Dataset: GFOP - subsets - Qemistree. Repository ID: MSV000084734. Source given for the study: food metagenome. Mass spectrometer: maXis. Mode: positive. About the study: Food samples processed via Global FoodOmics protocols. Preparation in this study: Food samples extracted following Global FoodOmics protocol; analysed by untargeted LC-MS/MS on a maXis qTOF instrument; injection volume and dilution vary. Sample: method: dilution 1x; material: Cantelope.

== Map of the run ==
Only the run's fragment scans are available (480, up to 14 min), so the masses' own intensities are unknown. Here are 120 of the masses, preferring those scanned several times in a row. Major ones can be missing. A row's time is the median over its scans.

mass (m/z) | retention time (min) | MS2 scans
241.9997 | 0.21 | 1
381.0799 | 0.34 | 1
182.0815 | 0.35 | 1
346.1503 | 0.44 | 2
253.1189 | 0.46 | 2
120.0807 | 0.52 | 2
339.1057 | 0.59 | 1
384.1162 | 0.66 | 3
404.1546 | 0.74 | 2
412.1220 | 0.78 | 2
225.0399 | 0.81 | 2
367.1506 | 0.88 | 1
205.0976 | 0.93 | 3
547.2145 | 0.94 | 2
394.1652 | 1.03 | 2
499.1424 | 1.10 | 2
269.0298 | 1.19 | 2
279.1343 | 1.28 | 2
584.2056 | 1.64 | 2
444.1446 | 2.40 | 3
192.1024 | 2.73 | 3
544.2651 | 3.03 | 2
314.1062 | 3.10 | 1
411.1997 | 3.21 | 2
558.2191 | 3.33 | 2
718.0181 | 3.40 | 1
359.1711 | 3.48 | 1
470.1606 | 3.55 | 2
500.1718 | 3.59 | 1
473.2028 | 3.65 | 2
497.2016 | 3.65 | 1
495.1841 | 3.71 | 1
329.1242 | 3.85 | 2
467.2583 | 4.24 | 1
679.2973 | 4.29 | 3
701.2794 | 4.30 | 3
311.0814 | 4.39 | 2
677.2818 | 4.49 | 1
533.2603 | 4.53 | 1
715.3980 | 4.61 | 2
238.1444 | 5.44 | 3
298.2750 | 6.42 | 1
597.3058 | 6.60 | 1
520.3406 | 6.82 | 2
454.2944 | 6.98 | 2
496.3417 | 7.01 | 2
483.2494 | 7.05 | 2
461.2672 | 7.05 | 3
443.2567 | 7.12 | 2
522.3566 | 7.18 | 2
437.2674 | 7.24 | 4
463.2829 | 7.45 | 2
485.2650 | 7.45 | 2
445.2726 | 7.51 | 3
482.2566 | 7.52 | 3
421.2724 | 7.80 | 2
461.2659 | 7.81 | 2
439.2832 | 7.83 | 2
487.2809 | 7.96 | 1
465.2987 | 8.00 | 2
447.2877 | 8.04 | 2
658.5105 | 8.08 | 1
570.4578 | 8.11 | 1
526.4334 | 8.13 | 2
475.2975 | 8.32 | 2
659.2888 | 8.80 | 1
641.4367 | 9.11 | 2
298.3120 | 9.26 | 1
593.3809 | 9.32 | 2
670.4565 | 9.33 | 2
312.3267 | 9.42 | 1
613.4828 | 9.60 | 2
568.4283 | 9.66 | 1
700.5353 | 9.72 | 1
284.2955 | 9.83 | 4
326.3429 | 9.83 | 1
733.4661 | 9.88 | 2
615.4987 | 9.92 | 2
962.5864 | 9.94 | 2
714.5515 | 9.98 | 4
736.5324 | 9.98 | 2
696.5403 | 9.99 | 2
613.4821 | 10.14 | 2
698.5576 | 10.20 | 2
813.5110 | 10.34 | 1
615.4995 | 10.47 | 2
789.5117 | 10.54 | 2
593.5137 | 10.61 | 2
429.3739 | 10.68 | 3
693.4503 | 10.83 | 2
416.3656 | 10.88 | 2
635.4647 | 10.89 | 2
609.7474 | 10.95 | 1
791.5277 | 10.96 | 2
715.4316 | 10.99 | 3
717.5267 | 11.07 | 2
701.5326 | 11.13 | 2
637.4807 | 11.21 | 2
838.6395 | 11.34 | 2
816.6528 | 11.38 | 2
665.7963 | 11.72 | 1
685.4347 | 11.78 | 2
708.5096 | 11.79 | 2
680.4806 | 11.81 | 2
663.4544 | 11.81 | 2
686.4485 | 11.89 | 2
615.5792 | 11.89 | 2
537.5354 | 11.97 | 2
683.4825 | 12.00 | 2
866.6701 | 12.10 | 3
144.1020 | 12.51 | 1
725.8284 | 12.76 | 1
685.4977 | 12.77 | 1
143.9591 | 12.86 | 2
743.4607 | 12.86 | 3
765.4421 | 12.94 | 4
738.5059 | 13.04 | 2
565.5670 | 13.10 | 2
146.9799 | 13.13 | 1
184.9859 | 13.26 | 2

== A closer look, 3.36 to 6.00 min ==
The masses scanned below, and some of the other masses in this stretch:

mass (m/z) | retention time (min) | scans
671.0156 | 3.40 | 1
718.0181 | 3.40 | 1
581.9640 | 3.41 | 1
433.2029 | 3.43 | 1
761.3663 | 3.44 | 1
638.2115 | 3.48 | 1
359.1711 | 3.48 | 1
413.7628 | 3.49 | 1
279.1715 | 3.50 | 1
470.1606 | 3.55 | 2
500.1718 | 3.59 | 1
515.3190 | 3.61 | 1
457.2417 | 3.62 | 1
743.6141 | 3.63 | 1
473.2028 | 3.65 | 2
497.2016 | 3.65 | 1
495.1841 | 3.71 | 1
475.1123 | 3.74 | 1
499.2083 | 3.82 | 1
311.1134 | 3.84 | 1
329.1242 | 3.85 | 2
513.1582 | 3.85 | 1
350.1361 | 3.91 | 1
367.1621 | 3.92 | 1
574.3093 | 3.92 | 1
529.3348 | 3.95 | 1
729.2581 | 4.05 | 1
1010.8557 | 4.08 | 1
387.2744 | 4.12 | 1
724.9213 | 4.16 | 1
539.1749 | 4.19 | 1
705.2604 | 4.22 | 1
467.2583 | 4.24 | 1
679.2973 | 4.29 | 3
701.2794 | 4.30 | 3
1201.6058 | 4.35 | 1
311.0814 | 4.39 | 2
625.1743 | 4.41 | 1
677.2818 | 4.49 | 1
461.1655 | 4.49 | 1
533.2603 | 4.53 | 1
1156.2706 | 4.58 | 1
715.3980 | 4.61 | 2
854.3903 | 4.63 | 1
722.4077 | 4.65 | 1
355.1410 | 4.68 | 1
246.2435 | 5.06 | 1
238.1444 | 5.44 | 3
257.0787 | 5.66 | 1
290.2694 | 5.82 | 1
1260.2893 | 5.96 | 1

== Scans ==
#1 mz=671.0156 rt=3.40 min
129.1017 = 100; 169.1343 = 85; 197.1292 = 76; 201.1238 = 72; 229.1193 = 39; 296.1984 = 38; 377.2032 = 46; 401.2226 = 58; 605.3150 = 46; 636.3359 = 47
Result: Fragments with one fitting formula: 169.1343 C9H17N2O+.

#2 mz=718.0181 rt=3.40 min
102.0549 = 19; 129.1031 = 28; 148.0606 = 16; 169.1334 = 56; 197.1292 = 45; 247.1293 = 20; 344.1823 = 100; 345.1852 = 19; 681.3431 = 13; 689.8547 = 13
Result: Fragments with one fitting formula: 169.1334 C9H17N2O+, 148.0606 C5H10NO4+, 102.0549 C4H8NO2+.

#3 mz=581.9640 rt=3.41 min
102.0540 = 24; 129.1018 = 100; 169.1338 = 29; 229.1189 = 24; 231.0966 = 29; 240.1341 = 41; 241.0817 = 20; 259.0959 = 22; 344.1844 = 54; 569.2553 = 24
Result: Fragments with one fitting formula: 169.1338 C9H17N2O+.

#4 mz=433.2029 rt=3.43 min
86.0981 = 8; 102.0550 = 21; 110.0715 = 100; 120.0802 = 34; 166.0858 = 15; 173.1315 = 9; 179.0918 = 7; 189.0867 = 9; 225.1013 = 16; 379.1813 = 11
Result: Fragments with one fitting formula: 120.0802 C8H10N+, 102.0550 C4H8NO2+. Possible markers: 120.0802 (phenylalanine immonium).

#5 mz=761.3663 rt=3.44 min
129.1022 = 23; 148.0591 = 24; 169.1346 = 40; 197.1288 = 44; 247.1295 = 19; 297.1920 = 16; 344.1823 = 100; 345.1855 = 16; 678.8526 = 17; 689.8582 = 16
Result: Fragments with one fitting formula: 129.1022 C6H13N2O+.

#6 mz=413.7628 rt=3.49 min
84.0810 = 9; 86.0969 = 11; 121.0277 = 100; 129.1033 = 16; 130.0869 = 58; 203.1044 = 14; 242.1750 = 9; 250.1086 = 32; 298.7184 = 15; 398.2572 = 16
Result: Fragments with one fitting formula: 130.0869 C6H12NO2+, 86.0969 C5H12N+, 84.0810 C5H10N+.

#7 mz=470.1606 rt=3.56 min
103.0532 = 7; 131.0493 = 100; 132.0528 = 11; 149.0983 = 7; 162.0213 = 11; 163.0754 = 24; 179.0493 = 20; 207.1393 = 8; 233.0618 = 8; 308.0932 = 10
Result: C20H28N3O8S+; most likely C20H27N3O8S as [M+H]+. No structure assigned. Confidence 0.98. Likely class: Carboxylic acids and derivatives.
Peak formulas, by exact mass:
m/z 131.0493 C9H7O+
m/z 162.0213 C5H8NO3S+
m/z 163.0754 C10H11O2+
Possible structures for C20H27N3O8S [M+H]+ (probability):
COc1cc(C=CCSCC(NC(=O)CCC(N)C(=O)O)C(=O)NCC(=O)O)ccc1O, p=0.23
COc1cc(C=CCNC(CCC(=O)NC(CS)C(=O)NCC(=O)O)C(=O)O)ccc1O (in silico), p=0.05
none of these, p=0.72

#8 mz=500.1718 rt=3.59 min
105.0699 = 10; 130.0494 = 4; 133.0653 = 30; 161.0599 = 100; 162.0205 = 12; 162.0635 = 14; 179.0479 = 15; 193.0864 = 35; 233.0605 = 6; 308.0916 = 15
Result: Tentatively S-sinapylglutathione, COc1cc(C=CCSCC(NC(=O)CCC(N)C(=O)O)C(=O)NCC(=O)O)cc(OC)c1O or a related isomer (C21H29N3O9S, [M+H]+). Confidence 0.50.
Peak formulas, by exact mass:
m/z 105.0699 C8H9+
m/z 130.0494 C5H8NO3+
m/z 133.0653 C9H9O+
m/z 161.0599 C10H9O2+
m/z 179.0479 C5H11N2O3S+
m/z 193.0864 C11H13O3+
Possible structures for C21H29N3O9S [M+H]+ (probability):
S-sinapylglutathione, COc1cc(C=CCSCC(NC(=O)CCC(N)C(=O)O)C(=O)NCC(=O)O)cc(OC)c1O, p=0.43
sinapyl-glutathione, COc1cc(C=CCNC(CCC(=O)NC(CS)C(=O)NCC(=O)O)C(=O)O)cc(OC)c1O, p=0.06
none of these, p=0.51

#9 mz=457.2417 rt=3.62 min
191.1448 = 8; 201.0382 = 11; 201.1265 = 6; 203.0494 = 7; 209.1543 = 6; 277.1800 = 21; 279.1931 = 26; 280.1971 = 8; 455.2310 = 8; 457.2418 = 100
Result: No confident match or formula.

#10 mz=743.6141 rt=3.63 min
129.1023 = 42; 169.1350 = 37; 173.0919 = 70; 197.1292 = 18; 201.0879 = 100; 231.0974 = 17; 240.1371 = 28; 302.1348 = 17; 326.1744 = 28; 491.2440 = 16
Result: Fragments with one fitting formula: 173.0919 C7H13N2O3+, 129.1023 C6H13N2O+.

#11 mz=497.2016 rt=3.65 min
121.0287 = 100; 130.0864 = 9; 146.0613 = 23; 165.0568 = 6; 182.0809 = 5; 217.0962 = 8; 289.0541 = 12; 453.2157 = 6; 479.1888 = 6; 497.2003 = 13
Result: C22H34NaO11+; most likely C22H34O11 as [M+Na]+. No structure assigned. A better scan would help confirm this. Confidence 0.73.
Peak formulas, by exact mass:
m/z 121.0287 C7H5O2+
m/z 479.1888 C22H32NaO10+ (loss of H2O)
m/z 497.2003 C22H34NaO11+ precursor

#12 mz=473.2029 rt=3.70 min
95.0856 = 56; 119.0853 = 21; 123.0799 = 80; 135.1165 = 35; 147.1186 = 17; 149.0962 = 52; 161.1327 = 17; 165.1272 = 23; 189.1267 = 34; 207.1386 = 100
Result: C22H33O11+; most likely C22H32O11 as [M+H]+. No structure assigned. Confidence 0.91.
Peak formulas, by exact mass:
m/z 95.0856 C7H11+
m/z 119.0853 C9H11+
m/z 123.0799 C8H11O+
m/z 135.1165 C10H15+
m/z 149.0962 C10H13O+
m/z 161.1327 C12H17+
m/z 165.1272 C11H17O+
m/z 189.1267 C13H17O+
m/z 207.1386 C13H19O2+

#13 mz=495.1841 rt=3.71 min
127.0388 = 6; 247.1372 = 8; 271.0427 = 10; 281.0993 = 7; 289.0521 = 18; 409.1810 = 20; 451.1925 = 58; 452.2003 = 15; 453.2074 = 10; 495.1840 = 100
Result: Elutes with scan 12, and the two masses fit one molecule, C22H32O11, as [M+H]+ there and [M+Na]+ here. That would make the ion C22H32NaO11+.
Peak formulas, by exact mass:
m/z 127.0388 C6H7O3+
m/z 271.0427 C9H12NaO8+
m/z 281.0993 C12H18NaO6+
m/z 289.0521 C9H14NaO9+
m/z 451.1925 C21H32NaO9+ (loss of CO2)
m/z 495.1840 C22H32NaO11+ precursor

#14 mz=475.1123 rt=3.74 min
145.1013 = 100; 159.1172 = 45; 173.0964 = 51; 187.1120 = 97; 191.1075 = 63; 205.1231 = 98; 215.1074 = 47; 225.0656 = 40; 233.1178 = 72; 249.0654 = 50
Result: Fragments with one fitting formula: 159.1172 C12H15+, 145.1013 C11H13+. Tentative formulas, best first: C23H20N2NaO8+, score 0.18.

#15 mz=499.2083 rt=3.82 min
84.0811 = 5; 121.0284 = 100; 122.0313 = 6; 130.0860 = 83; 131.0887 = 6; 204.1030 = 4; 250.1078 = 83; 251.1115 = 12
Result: Ion formula C26H31N2O8+; adduct and structure open. Confidence 0.96.
Peak formulas, by exact mass:
m/z 84.0811 C5H10N+
m/z 121.0284 C7H5O2+
m/z 130.0860 C6H12NO2+
m/z 250.1078 C13H16NO4+

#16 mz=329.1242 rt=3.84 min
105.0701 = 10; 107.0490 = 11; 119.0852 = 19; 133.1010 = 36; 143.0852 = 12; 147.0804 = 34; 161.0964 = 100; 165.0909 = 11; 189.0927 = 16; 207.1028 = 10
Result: C15H21O8+; most likely C15H20O8 as [M+H]+. No structure assigned. Confidence 0.84.
Peak formulas, by exact mass:
m/z 105.0701 C8H9+
m/z 107.0490 C7H7O+
m/z 119.0852 C9H11+
m/z 133.1010 C10H13+
m/z 143.0852 C11H11+
m/z 147.0804 C10H11O+
m/z 161.0964 C11H13O+
m/z 165.0909 C10H13O2+

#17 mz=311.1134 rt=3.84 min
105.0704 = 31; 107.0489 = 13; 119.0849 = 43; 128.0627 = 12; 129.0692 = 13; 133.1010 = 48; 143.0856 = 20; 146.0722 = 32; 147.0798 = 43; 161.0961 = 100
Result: Appears at about the same time as scan 16, and the two masses fit one molecule, C15H20O8, as [M+H]+ there and [M+H-H2O]+ here. So this ion is probably C15H19O7+.
Peak formulas, by exact mass:
m/z 105.0704 C8H9+
m/z 107.0489 C7H7O+
m/z 119.0849 C9H11+
m/z 128.0627 C10H8+•
m/z 129.0692 C10H9+
m/z 133.1010 C10H13+
m/z 143.0856 C11H11+
m/z 146.0722 C10H10O+•
m/z 147.0798 C10H11O+
m/z 161.0961 C11H13O+

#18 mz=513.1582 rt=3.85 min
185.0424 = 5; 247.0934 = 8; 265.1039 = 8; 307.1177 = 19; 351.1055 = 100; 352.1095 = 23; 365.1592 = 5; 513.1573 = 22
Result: C21H30NaO13+; most likely C21H30O13 as [M+Na]+. No structure assigned. Confidence 0.95.
Peak formulas, by exact mass:
m/z 185.0424 C6H10NaO5+
m/z 247.0934 C12H16NaO4+
m/z 265.1039 C12H18NaO5+
m/z 307.1177 C16H19O6+
m/z 351.1055 C15H20NaO8+
m/z 365.1592 C19H25O7+
m/z 513.1573 C21H30NaO13+ precursor

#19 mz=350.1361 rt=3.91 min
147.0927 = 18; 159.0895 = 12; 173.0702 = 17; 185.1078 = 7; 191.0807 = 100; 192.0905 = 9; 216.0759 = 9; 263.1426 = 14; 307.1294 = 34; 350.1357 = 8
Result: C16H20N3O6+; most likely C16H19N3O6 as [M+H]+. No structure assigned. Confidence 0.74.
Peak formulas, by exact mass:
m/z 173.0702 C10H9N2O+
m/z 185.1078 C12H13N2+
m/z 191.0807 C10H11N2O2+
m/z 216.0759 C11H10N3O2+
m/z 307.1294 C15H19N2O5+ (loss of HNCO)
m/z 350.1357 C16H20N3O6+ precursor

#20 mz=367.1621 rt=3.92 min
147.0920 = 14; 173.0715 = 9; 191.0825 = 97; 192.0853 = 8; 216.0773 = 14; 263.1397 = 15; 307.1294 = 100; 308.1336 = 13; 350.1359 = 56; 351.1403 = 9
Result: Elutes with scan 19, and the two masses fit one molecule, C16H19N3O6, as [M+H]+ there and [M+NH4]+ here. The ion is then C16H23N4O6+.
Peak formulas, by exact mass:
m/z 147.0920 C9H11N2+
m/z 173.0715 C10H9N2O+
m/z 216.0773 C11H10N3O2+
m/z 263.1397 C14H19N2O3+
m/z 307.1294 C15H19N2O5+ (loss of CH4N2O)
m/z 350.1359 C16H20N3O6+ (loss of NH3)

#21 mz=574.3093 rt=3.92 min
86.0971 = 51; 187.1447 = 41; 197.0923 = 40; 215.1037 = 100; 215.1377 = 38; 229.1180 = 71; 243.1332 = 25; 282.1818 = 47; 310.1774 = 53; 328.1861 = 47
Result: Best ion formula, uncertain: C25H44N5O10+. Confidence 0.57.
Peak formulas, by exact mass:
m/z 86.0971 C5H12N+
m/z 187.1447 C9H19N2O2+
m/z 197.0923 C9H13N2O3+
m/z 229.1180 C10H17N2O4+
m/z 243.1332 C11H19N2O4+
m/z 282.1818 C14H24N3O3+
m/z 328.1861 C15H26N3O5+

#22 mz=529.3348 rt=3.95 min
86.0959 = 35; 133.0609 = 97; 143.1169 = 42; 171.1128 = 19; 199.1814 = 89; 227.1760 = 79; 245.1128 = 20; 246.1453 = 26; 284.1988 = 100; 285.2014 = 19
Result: C24H45N6O7+; most likely C24H44N6O7 as [M+H]+. No structure assigned. Confidence 0.96.
Peak formulas, by exact mass:
m/z 86.0959 C5H12N+
m/z 133.0609 C4H9N2O3+
m/z 171.1128 C8H15N2O2+
m/z 199.1814 C11H23N2O+
m/z 227.1760 C12H23N2O2+
m/z 245.1128 C10H17N2O5+
m/z 246.1453 C10H20N3O4+

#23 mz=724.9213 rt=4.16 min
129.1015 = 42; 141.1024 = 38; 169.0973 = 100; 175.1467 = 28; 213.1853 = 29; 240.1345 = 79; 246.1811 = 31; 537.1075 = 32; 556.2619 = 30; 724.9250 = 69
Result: Fragments with one fitting formula: 169.0973 C8H13N2O2+, 141.1024 C7H13N2O+.

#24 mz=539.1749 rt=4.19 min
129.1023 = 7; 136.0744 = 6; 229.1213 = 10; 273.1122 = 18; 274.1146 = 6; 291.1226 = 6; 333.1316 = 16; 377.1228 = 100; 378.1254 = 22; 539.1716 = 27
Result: C23H32NaO13+; most likely C23H32O13 as [M+Na]+. No structure assigned. Confidence 0.95.
Peak formulas, by exact mass:
m/z 229.1213 C15H17O2+
m/z 273.1122 C16H17O4+
m/z 291.1226 C16H19O5+
m/z 333.1316 C16H22NaO6+
m/z 377.1228 C19H21O8+
m/z 539.1716 C23H32NaO13+ precursor

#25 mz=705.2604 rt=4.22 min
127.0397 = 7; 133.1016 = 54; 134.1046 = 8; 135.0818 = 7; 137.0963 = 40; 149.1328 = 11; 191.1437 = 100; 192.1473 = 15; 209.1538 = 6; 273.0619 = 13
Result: Best ion formula, uncertain: C31H45O18+. Confidence 0.80. Likely class: Fatty Acyls.
Peak formulas, by exact mass:
m/z 127.0397 C6H7O3+
m/z 133.1016 C10H13+
m/z 137.0963 C9H13O+
m/z 149.1328 C11H17+
m/z 191.1437 C13H19O+
m/z 209.1538 C13H21O2+

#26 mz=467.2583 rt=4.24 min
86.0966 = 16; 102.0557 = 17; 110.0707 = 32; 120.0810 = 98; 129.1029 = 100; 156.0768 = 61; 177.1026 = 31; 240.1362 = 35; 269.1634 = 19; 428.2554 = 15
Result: Fragments with one fitting formula: 156.0768 C6H10N3O2+, 129.1029 C6H13N2O+, 120.0810 C8H10N+, 110.0707 C5H8N3+, 86.0966 C5H12N+. Possible markers: 120.0810 (phenylalanine immonium), 110.0707 (histidine immonium), 86.0966 (leucine or isoleucine immonium).

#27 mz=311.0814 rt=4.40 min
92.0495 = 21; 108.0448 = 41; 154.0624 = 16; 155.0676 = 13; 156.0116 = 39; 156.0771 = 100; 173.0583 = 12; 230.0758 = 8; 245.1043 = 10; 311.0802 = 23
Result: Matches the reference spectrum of Sulfadimethoxine. Formula C12H14N4O4S, ion [M+H]+, structure c1(S(=O)(=O)Nc2cc(OC)nc(OC)n2)ccc(N)cc1. The spectrum does not separate it from Sulfadoxine (COc1ncnc(NS(=O)(=O)c2ccc(N)cc2)c1OC). (Benzenoids > Benzene and substituted derivatives).
Peak formulas, by exact mass:
m/z 92.0495 C6H6N+
m/z 108.0448 C6H6NO+
m/z 154.0624 C8H10O3+•
m/z 156.0116 C6H6NO2S+
m/z 156.0771 C6H10N3O2+
m/z 173.0583 C9H7N3O+•
m/z 245.1043 C12H13N4O2+ (loss of H2O2S)
m/z 311.0802 C12H15N4O4S+ precursor

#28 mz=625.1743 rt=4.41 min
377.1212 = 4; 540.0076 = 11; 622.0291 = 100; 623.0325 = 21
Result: Ion formula C28H33O16+; adduct and structure open. Much of the strong signal is not assigned to this ion.

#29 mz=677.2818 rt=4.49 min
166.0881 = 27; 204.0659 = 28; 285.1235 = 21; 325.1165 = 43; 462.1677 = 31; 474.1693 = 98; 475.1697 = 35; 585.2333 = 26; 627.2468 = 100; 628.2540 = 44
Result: C35H41N4O10+; most likely C35H40N4O10 as [M+H]+. No structure assigned. Confidence 0.96. Likely class: Tetrapyrroles and derivatives.
Peak formulas, by exact mass:
m/z 204.0659 C11H10NO3+
m/z 285.1235 C16H17N2O3+
m/z 325.1165 C15H19NO7+•
m/z 474.1693 C28H26O7+•
m/z 585.2333 C32H33N4O7+ (loss of C3H8O3)
m/z 627.2468 C34H35N4O8+
m/z 628.2540 C34H36N4O8+•
Possible structures for C35H40N4O10 [M+H]+ (probability):
Ep-PxB-3, COC(=O)C1C(=O)c2c([nH]c(Cc3[nH]c(C=O)c(C)c3CCO)c2C)C1c1[nH]c(C=C2NC(=O)C(C(O)CO)=C2C)c(C)c1CCC(=O)O (in silico), p=0.11
none of these, p=0.89

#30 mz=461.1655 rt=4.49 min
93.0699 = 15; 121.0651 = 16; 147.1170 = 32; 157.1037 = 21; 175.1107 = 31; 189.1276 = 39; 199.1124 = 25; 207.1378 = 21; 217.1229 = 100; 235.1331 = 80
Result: Fragments with one fitting formula: 147.1170 C11H15+, 121.0651 C8H9O+, 93.0699 C7H9+.

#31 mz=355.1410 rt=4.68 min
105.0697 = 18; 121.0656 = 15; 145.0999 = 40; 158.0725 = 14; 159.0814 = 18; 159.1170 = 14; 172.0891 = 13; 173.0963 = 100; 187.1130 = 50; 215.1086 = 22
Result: Fragments with one fitting formula: 159.1170 C12H15+, 105.0697 C8H9+.

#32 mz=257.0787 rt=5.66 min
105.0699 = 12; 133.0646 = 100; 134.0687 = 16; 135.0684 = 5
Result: [M+Na]+ of C13H14O4; best candidate, uncertain: 1'-Acetoxychavicol acetate, C=CC(OC(C)=O)c1ccc(OC(C)=O)cc1. Confidence 0.62.
Peak formulas, by exact mass:
m/z 105.0699 C8H9+
m/z 133.0646 C9H9O+
Possible structures for C13H14O4 [M+Na]+ (probability):
1'-Acetoxychavicol acetate, C=CC(OC(C)=O)c1ccc(OC(C)=O)cc1, p=0.62
4-hydroxy cinnamyl alcohol diacetate, CC(=O)OCC=Cc1ccc(OC(C)=O)cc1, p=0.05
none of these, p=0.33

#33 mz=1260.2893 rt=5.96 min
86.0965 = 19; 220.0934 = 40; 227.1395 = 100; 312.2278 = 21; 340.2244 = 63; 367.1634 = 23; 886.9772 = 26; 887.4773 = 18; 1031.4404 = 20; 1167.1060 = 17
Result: Fragments with one fitting formula: 86.0965 C5H12N+. Possible markers: 86.0965 (leucine or isoleucine immonium).

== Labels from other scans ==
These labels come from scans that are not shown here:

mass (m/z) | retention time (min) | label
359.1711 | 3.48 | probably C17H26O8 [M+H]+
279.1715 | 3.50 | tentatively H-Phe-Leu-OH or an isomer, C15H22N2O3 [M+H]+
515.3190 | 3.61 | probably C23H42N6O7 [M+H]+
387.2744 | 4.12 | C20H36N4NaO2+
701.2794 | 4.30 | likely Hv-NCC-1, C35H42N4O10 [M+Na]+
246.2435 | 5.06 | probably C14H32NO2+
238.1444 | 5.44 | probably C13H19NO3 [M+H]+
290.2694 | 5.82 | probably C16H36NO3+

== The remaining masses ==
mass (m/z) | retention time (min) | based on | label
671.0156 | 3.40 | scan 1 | no label
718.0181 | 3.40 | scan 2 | no label
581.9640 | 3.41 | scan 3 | no label
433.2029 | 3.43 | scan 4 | no label
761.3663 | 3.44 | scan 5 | no label
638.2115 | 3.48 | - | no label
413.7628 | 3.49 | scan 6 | no label
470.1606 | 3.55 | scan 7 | probably C20H27N3O8S [M+H]+
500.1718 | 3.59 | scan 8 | tentatively S-sinapylglutathione or an isomer, C21H29N3O9S [M+H]+
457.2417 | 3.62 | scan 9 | no label
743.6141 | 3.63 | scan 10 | no label
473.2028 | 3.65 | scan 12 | probably C22H32O11 [M+H]+
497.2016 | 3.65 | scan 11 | probably C22H34O11 [M+Na]+
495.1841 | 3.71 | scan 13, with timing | probably [M+Na]+ of the molecule that gives 473.2028 (C22H32O11)
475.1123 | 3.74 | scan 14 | no label
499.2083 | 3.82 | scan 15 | C26H31N2O8+
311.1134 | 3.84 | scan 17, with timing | probably [M+H-H2O]+ of the molecule that gives 329.1242 (C15H20O8)
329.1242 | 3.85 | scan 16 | probably C15H20O8 [M+H]+
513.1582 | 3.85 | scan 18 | probably C21H30O13 [M+Na]+
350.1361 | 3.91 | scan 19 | probably C16H19N3O6 [M+H]+
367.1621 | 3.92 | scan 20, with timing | probably [M+NH4]+ of the molecule that gives 350.1361 (C16H19N3O6)
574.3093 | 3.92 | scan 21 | tentatively C25H44N5O10+
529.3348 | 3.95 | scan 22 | probably C24H44N6O7 [M+H]+
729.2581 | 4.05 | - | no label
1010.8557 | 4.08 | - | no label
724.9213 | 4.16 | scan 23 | no label
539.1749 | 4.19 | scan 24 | probably C23H32O13 [M+Na]+
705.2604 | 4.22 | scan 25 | tentatively C31H45O18+
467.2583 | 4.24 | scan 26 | no label
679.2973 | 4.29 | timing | probably [M+H]+ of the molecule that gives 701.2794 (likely Hv-NCC-1)
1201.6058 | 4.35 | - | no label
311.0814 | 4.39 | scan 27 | putatively Sulfadimethoxine or an isomer, C12H14N4O4S [M+H]+, often an added standard
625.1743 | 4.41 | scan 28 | probably C28H33O16+ (the spectrum may be mixed)
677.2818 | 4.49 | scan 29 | probably C35H40N4O10 [M+H]+
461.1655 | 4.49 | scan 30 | no label
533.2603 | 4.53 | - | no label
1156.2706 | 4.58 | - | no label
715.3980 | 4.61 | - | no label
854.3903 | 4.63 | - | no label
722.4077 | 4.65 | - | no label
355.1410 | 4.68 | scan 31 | no label
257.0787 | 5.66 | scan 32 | tentatively 1'-Acetoxychavicol acetate, C13H14O4 [M+Na]+
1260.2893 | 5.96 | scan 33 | no label

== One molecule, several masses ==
- At 3.65 min, 2 masses probably come from one molecule, C22H32O11: 473.2028 [M+H]+ and 495.1841 [M+Na]+.
- At 3.85 min, 2 masses probably come from one molecule, C15H20O8: 329.1242 [M+H]+ and 311.1134 [M+H-H2O]+.
- At 3.91 min, 2 masses probably come from one molecule, C16H19N3O6: 350.1361 [M+H]+ and 367.1621 [M+NH4]+.
- At 4.30 min, 2 masses probably come from one molecule, likely Hv-NCC-1 (C35H42N4O10): 701.2794 [M+Na]+ and 679.2973 [M+H]+.